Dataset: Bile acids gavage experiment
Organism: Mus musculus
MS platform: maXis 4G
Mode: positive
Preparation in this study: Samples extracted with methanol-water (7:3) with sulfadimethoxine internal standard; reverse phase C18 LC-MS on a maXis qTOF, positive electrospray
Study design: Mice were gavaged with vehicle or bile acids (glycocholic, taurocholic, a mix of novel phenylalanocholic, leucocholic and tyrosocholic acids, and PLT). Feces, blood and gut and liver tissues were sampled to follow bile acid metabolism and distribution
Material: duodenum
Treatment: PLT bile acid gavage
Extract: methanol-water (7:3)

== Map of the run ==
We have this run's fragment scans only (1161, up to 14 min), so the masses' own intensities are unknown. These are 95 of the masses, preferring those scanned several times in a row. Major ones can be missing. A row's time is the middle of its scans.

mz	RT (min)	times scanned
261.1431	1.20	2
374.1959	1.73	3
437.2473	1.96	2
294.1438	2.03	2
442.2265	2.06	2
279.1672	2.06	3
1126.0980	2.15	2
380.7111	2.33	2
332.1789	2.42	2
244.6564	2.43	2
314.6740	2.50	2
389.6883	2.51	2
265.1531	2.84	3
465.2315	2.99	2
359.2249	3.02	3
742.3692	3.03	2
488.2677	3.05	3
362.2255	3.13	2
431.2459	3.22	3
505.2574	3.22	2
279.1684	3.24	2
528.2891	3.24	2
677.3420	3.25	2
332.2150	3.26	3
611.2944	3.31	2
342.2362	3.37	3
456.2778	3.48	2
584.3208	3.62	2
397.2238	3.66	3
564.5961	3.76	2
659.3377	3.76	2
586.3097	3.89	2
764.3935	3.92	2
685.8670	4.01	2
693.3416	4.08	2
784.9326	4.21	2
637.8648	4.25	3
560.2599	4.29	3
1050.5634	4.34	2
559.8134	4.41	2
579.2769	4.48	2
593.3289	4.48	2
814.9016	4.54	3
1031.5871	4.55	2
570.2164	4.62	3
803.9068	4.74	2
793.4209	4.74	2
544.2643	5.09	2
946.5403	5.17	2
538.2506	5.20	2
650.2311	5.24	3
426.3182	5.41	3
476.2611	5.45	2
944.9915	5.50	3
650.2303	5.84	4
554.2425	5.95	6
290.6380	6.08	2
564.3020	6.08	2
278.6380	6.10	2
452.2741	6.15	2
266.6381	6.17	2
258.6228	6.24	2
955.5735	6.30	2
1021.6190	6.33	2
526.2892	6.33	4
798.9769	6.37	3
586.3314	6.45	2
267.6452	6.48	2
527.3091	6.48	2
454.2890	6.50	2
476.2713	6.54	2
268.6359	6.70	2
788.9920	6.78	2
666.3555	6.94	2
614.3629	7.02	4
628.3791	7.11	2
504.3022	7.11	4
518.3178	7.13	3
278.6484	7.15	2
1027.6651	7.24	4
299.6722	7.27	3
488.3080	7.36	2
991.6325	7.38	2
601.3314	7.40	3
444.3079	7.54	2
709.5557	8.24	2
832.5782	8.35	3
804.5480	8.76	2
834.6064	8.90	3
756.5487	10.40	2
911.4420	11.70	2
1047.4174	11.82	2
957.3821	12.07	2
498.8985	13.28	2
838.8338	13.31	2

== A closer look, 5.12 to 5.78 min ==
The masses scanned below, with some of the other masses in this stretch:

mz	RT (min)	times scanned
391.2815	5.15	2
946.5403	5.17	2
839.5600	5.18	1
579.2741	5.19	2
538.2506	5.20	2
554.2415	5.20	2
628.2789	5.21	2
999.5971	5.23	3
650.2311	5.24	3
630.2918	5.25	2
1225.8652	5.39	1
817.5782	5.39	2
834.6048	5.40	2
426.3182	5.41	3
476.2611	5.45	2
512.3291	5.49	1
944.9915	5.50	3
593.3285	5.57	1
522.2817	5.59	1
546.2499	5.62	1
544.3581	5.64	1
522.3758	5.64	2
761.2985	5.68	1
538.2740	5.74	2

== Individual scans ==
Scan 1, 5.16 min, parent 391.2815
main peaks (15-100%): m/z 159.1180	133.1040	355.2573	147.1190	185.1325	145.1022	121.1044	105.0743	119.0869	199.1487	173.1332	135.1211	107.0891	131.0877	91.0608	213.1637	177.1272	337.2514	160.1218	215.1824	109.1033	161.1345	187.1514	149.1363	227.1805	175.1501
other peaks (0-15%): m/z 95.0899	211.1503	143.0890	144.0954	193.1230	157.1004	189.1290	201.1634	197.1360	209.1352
The ion is C24H39O4+. A better scan would help confirm this. Much of the strong signal is not assigned to this ion.

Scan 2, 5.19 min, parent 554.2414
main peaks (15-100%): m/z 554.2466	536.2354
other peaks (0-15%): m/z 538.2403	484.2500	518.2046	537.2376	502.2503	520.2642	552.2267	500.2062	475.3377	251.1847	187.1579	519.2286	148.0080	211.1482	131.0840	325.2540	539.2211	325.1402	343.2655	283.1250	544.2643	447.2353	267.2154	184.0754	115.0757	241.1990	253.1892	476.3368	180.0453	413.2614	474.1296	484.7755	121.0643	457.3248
Precursor loses H2O to 536.2354. By mass alone: 115.0757 C6H11O2+. No confident formula. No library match.

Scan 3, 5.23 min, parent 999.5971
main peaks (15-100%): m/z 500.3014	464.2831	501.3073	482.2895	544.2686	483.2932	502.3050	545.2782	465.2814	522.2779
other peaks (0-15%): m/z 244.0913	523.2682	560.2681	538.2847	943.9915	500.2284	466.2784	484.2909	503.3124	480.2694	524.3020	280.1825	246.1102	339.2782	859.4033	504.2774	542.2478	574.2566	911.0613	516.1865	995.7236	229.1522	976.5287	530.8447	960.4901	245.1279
Best ion formula, uncertain: C52H91N2O12S2+.

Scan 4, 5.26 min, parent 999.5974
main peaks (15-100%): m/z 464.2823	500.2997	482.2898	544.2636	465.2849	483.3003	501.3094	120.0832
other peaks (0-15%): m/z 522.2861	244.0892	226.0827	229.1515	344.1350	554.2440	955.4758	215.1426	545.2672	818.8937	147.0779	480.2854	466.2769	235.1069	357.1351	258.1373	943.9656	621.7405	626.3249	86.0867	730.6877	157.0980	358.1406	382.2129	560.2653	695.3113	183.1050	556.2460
Best ion formula, uncertain: C52H91N2O12S2+.

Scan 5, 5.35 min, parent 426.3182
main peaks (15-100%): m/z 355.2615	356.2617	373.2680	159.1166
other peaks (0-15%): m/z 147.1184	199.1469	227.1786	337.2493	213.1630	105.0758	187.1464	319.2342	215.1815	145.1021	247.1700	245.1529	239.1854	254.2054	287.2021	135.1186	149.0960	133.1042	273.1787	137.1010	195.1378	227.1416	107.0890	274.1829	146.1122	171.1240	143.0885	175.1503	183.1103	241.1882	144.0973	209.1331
The ion is C24H44NO5+.

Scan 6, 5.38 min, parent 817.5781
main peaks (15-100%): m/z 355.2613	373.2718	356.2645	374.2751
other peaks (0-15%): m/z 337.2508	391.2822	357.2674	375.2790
The ion is C48H81O10+. A better scan would help confirm this.

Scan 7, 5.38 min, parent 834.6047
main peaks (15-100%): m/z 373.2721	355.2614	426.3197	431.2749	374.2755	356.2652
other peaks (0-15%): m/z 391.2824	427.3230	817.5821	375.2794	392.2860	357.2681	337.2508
The ion is C48H84NO10+.

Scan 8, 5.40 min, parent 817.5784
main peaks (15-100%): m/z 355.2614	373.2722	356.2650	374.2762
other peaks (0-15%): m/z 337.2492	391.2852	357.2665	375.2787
The ion is C48H81O10+. A better scan would help confirm this.

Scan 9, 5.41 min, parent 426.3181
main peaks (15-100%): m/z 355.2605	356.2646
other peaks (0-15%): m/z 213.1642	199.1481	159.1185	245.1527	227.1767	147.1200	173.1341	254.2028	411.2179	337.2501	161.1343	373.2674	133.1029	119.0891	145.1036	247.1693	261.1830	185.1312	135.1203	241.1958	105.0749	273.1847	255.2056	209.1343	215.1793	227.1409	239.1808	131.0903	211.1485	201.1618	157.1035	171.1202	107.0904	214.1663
The ion is C24H44NO5+. A better scan would help confirm this.

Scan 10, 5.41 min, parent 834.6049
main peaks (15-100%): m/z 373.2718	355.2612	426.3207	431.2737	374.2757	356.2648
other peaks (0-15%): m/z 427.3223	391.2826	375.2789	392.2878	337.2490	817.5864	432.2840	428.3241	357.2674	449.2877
Best ion formula, uncertain: C48H84NO10+. Another ion of the same compound would help confirm this.

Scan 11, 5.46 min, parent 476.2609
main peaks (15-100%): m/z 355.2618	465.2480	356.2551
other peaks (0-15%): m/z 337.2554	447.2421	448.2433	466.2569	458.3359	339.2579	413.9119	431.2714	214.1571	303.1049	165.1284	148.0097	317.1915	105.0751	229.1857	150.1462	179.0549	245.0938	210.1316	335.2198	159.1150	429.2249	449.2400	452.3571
Best ion formula, uncertain: C26H38NO7+.

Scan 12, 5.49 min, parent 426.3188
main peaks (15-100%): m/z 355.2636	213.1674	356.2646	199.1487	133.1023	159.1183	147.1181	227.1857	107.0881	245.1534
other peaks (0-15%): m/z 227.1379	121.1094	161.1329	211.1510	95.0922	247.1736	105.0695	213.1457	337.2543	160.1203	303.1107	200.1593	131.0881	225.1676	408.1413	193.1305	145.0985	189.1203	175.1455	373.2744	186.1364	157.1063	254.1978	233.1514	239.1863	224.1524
[M+NH4]+ of C24H40O5; probably cholic acid, CC(CCC(=O)O)C1CCC2C3C(O)CC4CC(O)CCC4(C)C3CC(O)C12C or a near isomer.

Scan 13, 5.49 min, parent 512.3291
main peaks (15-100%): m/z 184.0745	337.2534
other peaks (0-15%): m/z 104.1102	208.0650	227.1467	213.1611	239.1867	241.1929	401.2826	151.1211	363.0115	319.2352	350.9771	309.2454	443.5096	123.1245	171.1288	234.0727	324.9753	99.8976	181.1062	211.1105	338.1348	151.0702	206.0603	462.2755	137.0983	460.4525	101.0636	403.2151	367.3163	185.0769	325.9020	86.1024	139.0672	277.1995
Best ion formula, uncertain: C24H51NO8P+. A better scan would help confirm this.

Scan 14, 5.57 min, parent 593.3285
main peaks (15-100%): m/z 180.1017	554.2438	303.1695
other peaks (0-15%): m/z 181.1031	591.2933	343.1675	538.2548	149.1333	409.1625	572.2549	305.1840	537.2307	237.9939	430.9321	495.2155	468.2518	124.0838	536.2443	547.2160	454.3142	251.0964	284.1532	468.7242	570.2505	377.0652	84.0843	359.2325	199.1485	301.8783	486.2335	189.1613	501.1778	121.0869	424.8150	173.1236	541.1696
C33H45N4O6+; most likely C33H44N4O6 as [M+H]+. No structure assigned.
Chance of each structure for C33H44N4O6 [M+H]+: Urobilinogen, CCC1=C(C)C(Cc2[nH]c(Cc3[nH]c(CC4NC(=O)C(C)=C4CC)c(C)c3CCC(=O)O)c(CCC(=O)O)c2C)NC1=O (0.47) | CCC1=C(C)C(Cc2[nH]c(Cc3[nH]c(CC4NC(=O)C(CC)=C4C)c(C)c3CCC(=O)O)c(CCC(=O)O)c2C)NC1=O (0.04) | CCC1=C(C)C(Cc2[nH]c(Cc3[nH]c(C=C4NC(=O)C(C)C4CC)c(C)c3CCC(=O)O)c(CCC(=O)O)c2C)NC1=O (0.03) | other (0.46)

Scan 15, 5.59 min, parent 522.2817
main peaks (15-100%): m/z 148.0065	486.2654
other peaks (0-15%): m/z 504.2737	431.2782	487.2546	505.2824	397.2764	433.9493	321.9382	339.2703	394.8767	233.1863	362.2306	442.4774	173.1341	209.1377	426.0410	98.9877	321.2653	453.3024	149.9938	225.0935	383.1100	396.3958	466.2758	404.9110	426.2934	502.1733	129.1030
Precursor loses 2 H2O to 486.2654. C26H45NNaO6S+; most likely C26H45NO6S as [M+Na]+. No structure assigned. Class: Steroids and steroid derivatives.
Chance of each structure for C26H45NO6S [M+Na]+: Taurodeoxycholic acid, CC(CCC(=O)NCCS(=O)(=O)O)C1CCC2C3CCC4CC(O)CCC4(C)C3CC(O)C12C (0.12) | Taurochenodeoxycholic acid, CC(CCC(=O)NCCS(=O)(=O)O)C1CCC2C3C(O)CC4CC(O)CCC4(C)C3CCC12C (0.05) | other (0.83)

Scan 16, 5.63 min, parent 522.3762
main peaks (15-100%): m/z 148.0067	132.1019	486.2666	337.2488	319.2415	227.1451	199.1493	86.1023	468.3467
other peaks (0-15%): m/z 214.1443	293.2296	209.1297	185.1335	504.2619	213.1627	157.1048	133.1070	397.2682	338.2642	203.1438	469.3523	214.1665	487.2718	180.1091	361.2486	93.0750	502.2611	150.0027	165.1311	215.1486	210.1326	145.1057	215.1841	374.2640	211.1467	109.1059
The ion is C30H52NO6+. Much of the strong signal is not assigned to this ion.

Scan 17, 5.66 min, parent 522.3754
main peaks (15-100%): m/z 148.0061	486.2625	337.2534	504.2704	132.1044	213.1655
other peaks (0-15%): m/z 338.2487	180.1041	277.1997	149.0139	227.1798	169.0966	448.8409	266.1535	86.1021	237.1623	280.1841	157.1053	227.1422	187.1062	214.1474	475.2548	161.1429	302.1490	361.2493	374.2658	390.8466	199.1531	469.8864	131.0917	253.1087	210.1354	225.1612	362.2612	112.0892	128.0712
Best ion formula, uncertain: C30H52NO6+. Much of the strong signal is not assigned to this ion.

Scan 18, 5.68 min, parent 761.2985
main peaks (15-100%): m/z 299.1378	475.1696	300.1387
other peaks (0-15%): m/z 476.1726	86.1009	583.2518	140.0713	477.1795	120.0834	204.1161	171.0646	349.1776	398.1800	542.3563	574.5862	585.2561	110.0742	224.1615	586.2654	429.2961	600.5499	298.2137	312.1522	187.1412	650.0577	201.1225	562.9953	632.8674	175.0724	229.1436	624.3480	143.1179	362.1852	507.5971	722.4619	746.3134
Best ion formula, uncertain: C39H45N4O12+.

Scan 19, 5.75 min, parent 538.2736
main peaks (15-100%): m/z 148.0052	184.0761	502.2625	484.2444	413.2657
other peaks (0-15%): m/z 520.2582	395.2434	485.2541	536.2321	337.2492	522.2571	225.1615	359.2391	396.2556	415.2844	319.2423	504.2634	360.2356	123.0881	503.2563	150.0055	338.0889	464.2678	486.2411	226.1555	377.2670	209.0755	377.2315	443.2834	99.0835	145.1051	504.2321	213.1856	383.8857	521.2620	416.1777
Best ion formula, uncertain: C29H41NNaO7+.

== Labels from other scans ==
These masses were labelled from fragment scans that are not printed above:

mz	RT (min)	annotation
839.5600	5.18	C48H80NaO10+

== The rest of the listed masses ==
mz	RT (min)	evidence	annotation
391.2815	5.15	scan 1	probably C24H39O4+ (the spectrum may be mixed)
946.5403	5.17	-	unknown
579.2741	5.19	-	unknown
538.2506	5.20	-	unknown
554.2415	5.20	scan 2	unknown
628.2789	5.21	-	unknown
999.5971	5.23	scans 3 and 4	tentatively C52H91N2O12S2+
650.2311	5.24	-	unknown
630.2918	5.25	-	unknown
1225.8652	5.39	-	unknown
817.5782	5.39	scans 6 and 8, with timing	probably [2M+H]+ of the molecule that gives 426.3182 (likely cholic acid or an isomer)
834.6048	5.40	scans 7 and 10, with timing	probably [2M+NH4]+ of the molecule that gives 426.3182 (likely cholic acid or an isomer)
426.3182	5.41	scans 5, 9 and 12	likely cholic acid or an isomer, C24H40O5 [M+NH4]+
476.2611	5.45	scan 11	tentatively C26H38NO7+
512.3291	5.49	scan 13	tentatively C24H51NO8P+
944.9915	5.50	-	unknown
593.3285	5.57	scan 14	probably C33H44N4O6 [M+H]+
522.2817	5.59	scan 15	probably C26H45NO6S [M+Na]+
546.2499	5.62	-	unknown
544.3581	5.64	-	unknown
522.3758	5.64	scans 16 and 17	probably C30H52NO6+ (the spectrum may be mixed)
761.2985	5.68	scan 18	tentatively C39H45N4O12+
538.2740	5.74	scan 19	tentatively C29H41NNaO7+

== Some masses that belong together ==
- At 5.41 min, 3 masses probably come from one molecule, likely cholic acid or an isomer (C24H40O5): 426.3182 [M+NH4]+, 817.5782 [2M+H]+ and 834.6048 [2M+NH4]+.